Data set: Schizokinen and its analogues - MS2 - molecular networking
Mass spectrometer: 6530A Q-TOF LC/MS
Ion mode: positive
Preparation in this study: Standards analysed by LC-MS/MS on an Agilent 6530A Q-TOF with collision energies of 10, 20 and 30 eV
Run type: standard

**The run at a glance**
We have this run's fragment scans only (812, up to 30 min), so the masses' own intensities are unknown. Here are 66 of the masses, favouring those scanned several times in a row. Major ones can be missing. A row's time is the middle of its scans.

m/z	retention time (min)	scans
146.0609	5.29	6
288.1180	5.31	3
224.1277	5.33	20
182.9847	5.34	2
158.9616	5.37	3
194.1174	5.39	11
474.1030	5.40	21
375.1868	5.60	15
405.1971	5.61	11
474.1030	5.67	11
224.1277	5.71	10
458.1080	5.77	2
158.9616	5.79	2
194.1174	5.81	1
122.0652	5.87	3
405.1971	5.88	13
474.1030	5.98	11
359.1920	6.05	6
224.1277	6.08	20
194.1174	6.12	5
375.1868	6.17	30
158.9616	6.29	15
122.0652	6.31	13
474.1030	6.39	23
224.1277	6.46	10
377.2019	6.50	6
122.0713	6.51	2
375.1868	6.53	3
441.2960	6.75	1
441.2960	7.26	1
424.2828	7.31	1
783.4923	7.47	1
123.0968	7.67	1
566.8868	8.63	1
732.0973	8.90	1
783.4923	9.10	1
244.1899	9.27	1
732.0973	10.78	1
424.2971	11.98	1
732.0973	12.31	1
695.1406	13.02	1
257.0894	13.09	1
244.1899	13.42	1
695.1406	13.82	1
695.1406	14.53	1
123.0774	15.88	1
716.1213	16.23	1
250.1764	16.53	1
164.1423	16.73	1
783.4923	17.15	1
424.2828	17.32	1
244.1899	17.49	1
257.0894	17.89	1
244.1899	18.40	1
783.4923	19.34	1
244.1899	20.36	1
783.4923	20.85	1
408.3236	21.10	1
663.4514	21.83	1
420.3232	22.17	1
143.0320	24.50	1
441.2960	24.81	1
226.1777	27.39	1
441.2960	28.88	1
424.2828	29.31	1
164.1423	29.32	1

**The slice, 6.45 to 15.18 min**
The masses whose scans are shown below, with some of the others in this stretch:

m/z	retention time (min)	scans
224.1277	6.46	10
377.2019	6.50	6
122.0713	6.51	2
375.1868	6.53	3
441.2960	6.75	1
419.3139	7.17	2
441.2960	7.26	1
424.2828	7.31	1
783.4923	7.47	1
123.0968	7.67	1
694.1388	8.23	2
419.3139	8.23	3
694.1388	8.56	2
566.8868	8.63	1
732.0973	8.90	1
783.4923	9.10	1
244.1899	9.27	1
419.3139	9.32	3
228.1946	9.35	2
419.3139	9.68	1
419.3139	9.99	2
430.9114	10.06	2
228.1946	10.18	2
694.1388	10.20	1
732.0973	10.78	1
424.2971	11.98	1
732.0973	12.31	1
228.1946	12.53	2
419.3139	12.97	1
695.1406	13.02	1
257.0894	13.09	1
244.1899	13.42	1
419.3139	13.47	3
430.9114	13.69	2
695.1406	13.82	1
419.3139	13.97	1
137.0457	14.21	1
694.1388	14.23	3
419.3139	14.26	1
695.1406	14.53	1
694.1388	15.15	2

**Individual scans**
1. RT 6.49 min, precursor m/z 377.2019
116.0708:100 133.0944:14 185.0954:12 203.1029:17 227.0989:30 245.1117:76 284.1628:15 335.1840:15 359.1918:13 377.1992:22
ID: Low-mass fragments fit 116.0708 C5H10NO2+.

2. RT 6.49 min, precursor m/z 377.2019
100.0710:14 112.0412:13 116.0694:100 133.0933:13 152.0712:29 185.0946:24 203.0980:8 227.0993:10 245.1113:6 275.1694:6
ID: C15H29N4O7+; most likely C15H28N4O7 as [M+H]+. No structure assigned. A better scan would help confirm this.
Candidates for C15H28N4O7 [M+H]+, with the chance of each: 0.11 CC(=O)N(O)CCCNC(=O)CC(O)CC(=O)NCCCN(O)C(C)=O (in silico) | 0.89 none of these
Peaks: 116.0694 = C5H10NO2+ | 185.0946 = C13H13O+ | 245.1113 = C10H17N2O5+ (C5H12N2O2 lost) | 275.1694 = C11H23N4O4+ (C4H6O3 lost)

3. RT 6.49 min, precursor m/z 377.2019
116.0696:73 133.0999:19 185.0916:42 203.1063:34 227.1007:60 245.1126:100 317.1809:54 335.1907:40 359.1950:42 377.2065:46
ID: C15H29N4O7+; most likely C15H28N4O7 as [M+H]+. No structure assigned.
Candidates for C15H28N4O7 [M+H]+, with the chance of each: 0.17 CC(=O)N(O)CCCNC(=O)CC(O)CC(=O)NCCCN(O)C(C)=O (in silico) | 0.83 none of these
Peaks: 116.0696 = C5H10NO2+ | 133.0999 = C10H13+ | 185.0916 = C8H13N2O3+ (C7H16N2O4 lost) | 203.1063 = C13H15O2+ | 227.1007 = C10H15N2O4+ (C5H14N2O3 lost) | 245.1126 = C10H17N2O5+ (C5H12N2O2 lost) | 317.1809 = C13H25N4O5+ (C2H4O2 lost) | 335.1907 = C13H27N4O6+ (C2H2O lost)

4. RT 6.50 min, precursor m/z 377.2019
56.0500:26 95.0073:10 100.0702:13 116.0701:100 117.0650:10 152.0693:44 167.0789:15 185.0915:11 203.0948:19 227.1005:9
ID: C15H29N4O7+; most likely C15H28N4O7 as [M+H]+. No structure assigned. A better scan would help confirm this.
Candidates for C15H28N4O7 [M+H]+, with the chance of each: 0.11 CC(=O)N(O)CCCNC(=O)CC(O)CC(=O)NCCCN(O)C(C)=O (in silico) | 0.89 none of these
Peaks: 56.0500 = C3H6N+ | 116.0701 = C5H10NO2+ | 117.0650 = C4H9N2O2+ | 152.0693 = C8H10NO2+ | 185.0915 = C8H13N2O3+ (C7H16N2O4 lost) | 227.1005 = C10H15N2O4+ (C5H14N2O3 lost)

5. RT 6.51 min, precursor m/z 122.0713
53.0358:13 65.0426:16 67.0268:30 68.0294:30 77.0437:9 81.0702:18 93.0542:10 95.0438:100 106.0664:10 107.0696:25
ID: Ion formula probably C6H8N3+.

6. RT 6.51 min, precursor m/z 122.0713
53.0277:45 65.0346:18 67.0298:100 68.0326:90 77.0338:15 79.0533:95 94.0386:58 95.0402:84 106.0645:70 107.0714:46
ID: Ion formula probably C6H8N3+. A better scan would help confirm this.

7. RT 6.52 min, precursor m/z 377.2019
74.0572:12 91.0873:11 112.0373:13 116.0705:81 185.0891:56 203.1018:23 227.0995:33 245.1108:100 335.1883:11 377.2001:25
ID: C15H29N4O7+; most likely C15H28N4O7 as [M+H]+. No structure assigned.
Candidates for C15H28N4O7 [M+H]+, with the chance of each: 0.17 CC(=O)N(O)CCCNC(=O)CC(O)CC(=O)NCCCN(O)C(C)=O (in silico) | 0.83 none of these
Peaks: 116.0705 = C5H10NO2+ | 203.1018 = C8H15N2O4+ (C7H14N2O3 lost) | 245.1108 = C10H17N2O5+ (C5H12N2O2 lost) | 377.2001 = C15H29N4O7+ precursor

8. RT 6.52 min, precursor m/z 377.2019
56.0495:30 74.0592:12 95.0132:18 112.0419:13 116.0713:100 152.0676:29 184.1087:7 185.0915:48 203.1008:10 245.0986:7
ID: Ion formula probably C15H29N4O7+.
Candidates for C15H28N4O7 [M+H]+, with the chance of each: 0.05 CC(=O)N(O)CCCNC(=O)CC(O)CC(=O)NCCCN(O)C(C)=O (in silico) | 0.05 CNC(O)CC1CN(CC(=O)O)CCN(CC(=O)O)CCN1CC(=O)O | 0.04 CC(=O)CNCCN(CCN(CCNCC(=O)O)CC(=O)O)CC(=O)O | 0.86 none of these
Peaks: 56.0495 = C3H6N+ | 74.0592 = C3H8NO+ | 95.0132 = C5H3O2+ | 185.0915 = C8H13N2O3+ (C7H16N2O4 lost) | 203.1008 = C8H15N2O4+ (C7H14N2O3 lost)

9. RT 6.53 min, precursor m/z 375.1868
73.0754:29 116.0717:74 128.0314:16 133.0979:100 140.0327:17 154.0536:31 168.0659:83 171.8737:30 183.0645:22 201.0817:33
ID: The ion is C15H27N4O7+. A better scan would help confirm this.

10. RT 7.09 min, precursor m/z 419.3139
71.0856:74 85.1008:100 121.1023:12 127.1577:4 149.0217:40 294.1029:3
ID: C26H43O4+; most likely C26H42O4 as [M+H]+. No structure assigned.
Peaks: 71.0856 = C5H11+ | 85.1008 = C6H13+ | 149.0217 = C8H5O3+

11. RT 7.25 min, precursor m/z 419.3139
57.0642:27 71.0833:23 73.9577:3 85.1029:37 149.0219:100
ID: C26H43O4+; most likely C26H42O4 as [M+H]+. No structure assigned. Class: Benzene and substituted derivatives.
Peaks: 149.0219 = C8H5O3+

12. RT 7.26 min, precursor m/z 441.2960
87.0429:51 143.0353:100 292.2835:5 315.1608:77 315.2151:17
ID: The ion is C26H42NaO4+. Another ion of the same compound would help confirm this.

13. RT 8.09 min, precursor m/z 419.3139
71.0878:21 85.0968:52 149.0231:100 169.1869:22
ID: Ion formula probably C26H43O4+.
Peaks: 149.0231 = C8H5O3+

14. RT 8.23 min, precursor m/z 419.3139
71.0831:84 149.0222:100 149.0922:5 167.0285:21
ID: C26H43O4+; most likely C26H42O4 as [M+H]+. No structure assigned. Much of the strong signal is not assigned to this ion.

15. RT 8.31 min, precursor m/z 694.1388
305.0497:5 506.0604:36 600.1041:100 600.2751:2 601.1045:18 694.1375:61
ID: C36H31N3O6P3+; most likely C36H30N3O6P3 as [M+H]+. No structure assigned.
Candidates for C36H30N3O6P3 [M+H]+, with the chance of each: 0.50 c1ccc(OP2(Oc3ccccc3)=NP(Oc3ccccc3)(Oc3ccccc3)=NP(Oc3ccccc3)(Oc3ccccc3)=N2)cc1 | 0.50 none of these
Peaks: 600.1041 = C35H25NO3P3+ (CH6N2O3 lost) | 694.1375 = C36H31N3O6P3+ precursor

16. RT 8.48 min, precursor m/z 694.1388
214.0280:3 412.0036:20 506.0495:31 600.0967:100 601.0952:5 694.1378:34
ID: C36H31N3O6P3+; most likely C36H30N3O6P3 as [M+H]+. No structure assigned. A better scan would help confirm this.
Candidates for C36H30N3O6P3 [M+H]+, with the chance of each: 0.36 c1ccc(OP2(Oc3ccccc3)=NP(Oc3ccccc3)(Oc3ccccc3)=NP(Oc3ccccc3)(Oc3ccccc3)=N2)cc1 | 0.64 none of these
Peaks: 600.0967 = C30H25N3O5P3+ (C6H6O lost) | 694.1378 = C36H31N3O6P3+ precursor

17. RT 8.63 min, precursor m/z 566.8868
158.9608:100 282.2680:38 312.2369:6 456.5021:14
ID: Reads as salt cluster ion.

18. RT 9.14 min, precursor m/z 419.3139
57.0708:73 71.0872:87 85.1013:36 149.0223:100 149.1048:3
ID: The ion is C26H43O4+. A better scan would help confirm this.

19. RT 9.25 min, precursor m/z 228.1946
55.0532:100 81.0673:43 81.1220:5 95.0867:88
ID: Ion formula probably C13H26NO2+.

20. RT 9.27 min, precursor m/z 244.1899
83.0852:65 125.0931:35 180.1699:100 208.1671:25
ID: Ion formula probably C13H26NO3+. Much of the strong signal is not assigned to this ion.

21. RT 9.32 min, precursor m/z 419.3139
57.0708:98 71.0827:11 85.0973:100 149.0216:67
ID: The ion is C26H43O4+.

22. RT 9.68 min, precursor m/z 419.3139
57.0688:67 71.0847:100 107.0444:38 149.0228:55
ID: [M+H]+ of C26H42O4; probably Diisononyl phthalate, CC(C)CCCCCCOC(=O)c1ccccc1C(=O)OCCCCCCC(C)C or a near isomer.
Candidates for C26H42O4 [M+H]+, with the chance of each: 0.36 Diisononyl phthalate, CC(C)CCCCCCOC(=O)c1ccccc1C(=O)OCCCCCCC(C)C | 0.06 Bis(3,5,5-trimethylhexyl) phthalate, CC(CCOC(=O)c1ccccc1C(=O)OCCC(C)CC(C)(C)C)CC(C)(C)C | 0.06 CC(C)CCCCCCCCOC(=O)c1ccccc1C(=O)OCCCCC(C)C | 0.04 bis(2,6-dimethylheptyl) benzene-1,2-dicarboxylate, CC(C)CCCC(C)COC(=O)c1ccccc1C(=O)OCC(C)CCCC(C)C | 0.48 none of these
Peaks: 57.0688 = C4H9+ | 71.0847 = C5H11+ | 149.0228 = C8H5O3+

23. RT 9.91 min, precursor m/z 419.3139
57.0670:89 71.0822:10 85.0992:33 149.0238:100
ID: Ion formula probably C26H43O4+. This spectrum alone may not be enough to confirm it. Much of the strong signal is not assigned to this ion.

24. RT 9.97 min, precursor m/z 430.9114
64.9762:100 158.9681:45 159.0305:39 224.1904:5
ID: Reads as salt cluster ion.

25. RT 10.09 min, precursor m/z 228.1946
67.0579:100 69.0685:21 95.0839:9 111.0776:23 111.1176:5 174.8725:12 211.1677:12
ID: The ion is C13H26NO2+. Much of the strong signal is not assigned to this ion.

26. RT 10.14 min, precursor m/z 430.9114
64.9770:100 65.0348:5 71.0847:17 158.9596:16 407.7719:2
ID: Reads as salt cluster ion.

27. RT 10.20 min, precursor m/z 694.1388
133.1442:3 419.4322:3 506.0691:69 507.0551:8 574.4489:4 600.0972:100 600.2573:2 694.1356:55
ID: Formula candidates: C33H28NO16+, score 0.78. Under C33H28NO16+: assigned product ions: 600.0972 C27H22NO15+, 507.0551 C25H15O12+, 506.0691 C25H16NO11+.

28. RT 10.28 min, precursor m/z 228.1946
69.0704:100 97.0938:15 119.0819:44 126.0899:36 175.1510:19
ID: C13H26NO2+; most likely C13H25NO2 as [M+H]+. No structure assigned. A better scan would help confirm this.
Peaks: 69.0704 = C5H9+ (C8H17NO2 lost) | 126.0899 = C7H12NO+ (C6H14O lost)

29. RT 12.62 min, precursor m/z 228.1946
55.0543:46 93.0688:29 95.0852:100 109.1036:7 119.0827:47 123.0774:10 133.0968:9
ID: Ion formula probably C13H26NO2+.
Peaks: 55.0543 = C4H7+ (C9H19NO2 lost) | 93.0688 = C7H9+ | 95.0852 = C7H11+ (C6H15NO2 lost)

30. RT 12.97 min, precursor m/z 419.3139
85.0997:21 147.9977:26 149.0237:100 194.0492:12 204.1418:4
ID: Ion formula probably C26H43O4+.

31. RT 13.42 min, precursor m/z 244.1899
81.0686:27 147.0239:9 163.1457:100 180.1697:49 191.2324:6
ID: Ion formula probably C13H26NO3+. Much of the strong signal is not assigned to this ion.

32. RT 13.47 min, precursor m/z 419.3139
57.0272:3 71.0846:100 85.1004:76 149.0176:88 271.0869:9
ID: [M+H]+ of C26H42O4; best candidate, uncertain: Maxacalcitol, C=C1C(=CC=C2CCCC3(C)C2CCC3C(C)OCCC(C)(C)O)CC(O)CC1O.
Candidates for C26H42O4 [M+H]+, with the chance of each: 0.60 Maxacalcitol, C=C1C(=CC=C2CCCC3(C)C2CCC3C(C)OCCC(C)(C)O)CC(O)CC1O | 0.40 none of these
Peaks: 71.0846 = C5H11+ | 85.1004 = C6H13+

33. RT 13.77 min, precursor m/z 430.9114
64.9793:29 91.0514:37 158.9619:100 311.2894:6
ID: Reads as salt cluster ion.

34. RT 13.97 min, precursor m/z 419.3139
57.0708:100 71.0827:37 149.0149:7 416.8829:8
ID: Ion formula probably C26H43O4+.

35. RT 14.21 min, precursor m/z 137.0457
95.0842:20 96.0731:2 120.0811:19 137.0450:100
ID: Ion formula probably C5H5N4O+.

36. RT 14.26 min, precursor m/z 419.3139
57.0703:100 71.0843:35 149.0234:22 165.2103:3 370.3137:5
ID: [M+H]+ of C26H42O4; probably Diisononyl phthalate, CC(C)CCCCCCOC(=O)c1ccccc1C(=O)OCCCCCCC(C)C or a near isomer. A better scan would help confirm this.
Candidates for C26H42O4 [M+H]+, with the chance of each: 0.34 Diisononyl phthalate, CC(C)CCCCCCOC(=O)c1ccccc1C(=O)OCCCCCCC(C)C | 0.07 Bis(3,5,5-trimethylhexyl) phthalate, CC(CCOC(=O)c1ccccc1C(=O)OCCC(C)CC(C)(C)C)CC(C)(C)C | 0.04 bis(2,4-dimethylheptyl) benzene-1,2-dicarboxylate, CCCC(C)CC(C)COC(=O)c1ccccc1C(=O)OCC(C)CC(C)CCC | 0.03 Dinonyl phthalate, CCCCCCCCCOC(=O)c1ccccc1C(=O)OCCCCCCCCC | 0.52 none of these
Peaks: 57.0703 = C4H9+ | 71.0843 = C5H11+ | 149.0234 = C8H5O3+

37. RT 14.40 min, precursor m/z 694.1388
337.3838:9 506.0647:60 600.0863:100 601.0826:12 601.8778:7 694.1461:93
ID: Formula candidates: C33H28NO16+, score 0.61.

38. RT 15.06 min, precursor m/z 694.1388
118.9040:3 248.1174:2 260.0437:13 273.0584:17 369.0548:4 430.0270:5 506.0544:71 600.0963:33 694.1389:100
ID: Ion formula probably C36H31N3O6P3+.

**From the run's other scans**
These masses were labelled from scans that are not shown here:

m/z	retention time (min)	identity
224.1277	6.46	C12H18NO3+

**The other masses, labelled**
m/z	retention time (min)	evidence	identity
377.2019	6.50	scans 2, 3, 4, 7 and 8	probably C15H28N4O7 [M+H]+
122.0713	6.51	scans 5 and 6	tentatively C6H8N3+
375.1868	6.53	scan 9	probably C15H27N4O7+
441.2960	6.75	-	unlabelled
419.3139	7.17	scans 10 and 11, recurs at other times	probably C26H42O4 [M+H]+ (perhaps background, or a peak's tail)
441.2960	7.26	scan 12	probably C26H42NaO4+
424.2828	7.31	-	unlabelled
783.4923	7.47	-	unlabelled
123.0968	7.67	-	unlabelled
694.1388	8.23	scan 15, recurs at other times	probably C36H30N3O6P3 [M+H]+ (perhaps background, or a peak's tail)
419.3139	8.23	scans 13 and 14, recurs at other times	probably C26H42O4 [M+H]+ (the spectrum may be mixed) (perhaps background, or a peak's tail)
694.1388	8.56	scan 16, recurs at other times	probably C36H30N3O6P3 [M+H]+ (perhaps background, or a peak's tail)
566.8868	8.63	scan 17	probably a salt cluster ion
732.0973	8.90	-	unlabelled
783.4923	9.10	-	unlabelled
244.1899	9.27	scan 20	tentatively C13H26NO3+ (the spectrum may be mixed)
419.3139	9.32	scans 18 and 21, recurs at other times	probably C26H43O4+ (perhaps background, or a peak's tail)
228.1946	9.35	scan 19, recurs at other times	tentatively C13H26NO2+ (perhaps background, or a peak's tail)
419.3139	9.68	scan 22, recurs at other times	likely Diisononyl phthalate or an isomer, C26H42O4 [M+H]+, usually a lab contaminant (perhaps background, or a peak's tail)
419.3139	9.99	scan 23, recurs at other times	tentatively C26H43O4+ (the spectrum may be mixed) (perhaps background, or a peak's tail)
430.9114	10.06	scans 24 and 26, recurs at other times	probably a salt cluster ion (perhaps background, or a peak's tail)
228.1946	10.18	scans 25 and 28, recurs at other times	probably C13H25NO2 [M+H]+ (perhaps background, or a peak's tail)
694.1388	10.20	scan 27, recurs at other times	unlabelled (perhaps background, or a peak's tail)
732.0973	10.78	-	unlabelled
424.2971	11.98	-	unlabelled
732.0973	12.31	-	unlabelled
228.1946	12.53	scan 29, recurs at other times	tentatively C13H26NO2+ (perhaps background, or a peak's tail)
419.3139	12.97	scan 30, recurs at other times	tentatively C26H43O4+ (perhaps background, or a peak's tail)
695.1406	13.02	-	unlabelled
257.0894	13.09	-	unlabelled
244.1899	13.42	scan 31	tentatively C13H26NO3+ (the spectrum may be mixed)
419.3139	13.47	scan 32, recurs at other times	tentatively Maxacalcitol, C26H42O4 [M+H]+ (perhaps background, or a peak's tail)
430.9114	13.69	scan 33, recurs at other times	probably a salt cluster ion (perhaps background, or a peak's tail)
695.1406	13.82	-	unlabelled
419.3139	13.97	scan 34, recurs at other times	tentatively C26H43O4+ (perhaps background, or a peak's tail)
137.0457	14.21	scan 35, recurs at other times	tentatively C5H5N4O+ (perhaps background, or a peak's tail)
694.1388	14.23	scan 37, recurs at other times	unlabelled (perhaps background, or a peak's tail)
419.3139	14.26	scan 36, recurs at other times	likely Diisononyl phthalate or an isomer, C26H42O4 [M+H]+, usually a lab contaminant (perhaps background, or a peak's tail)
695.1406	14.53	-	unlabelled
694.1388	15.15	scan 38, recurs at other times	tentatively C36H31N3O6P3+ (perhaps background, or a peak's tail)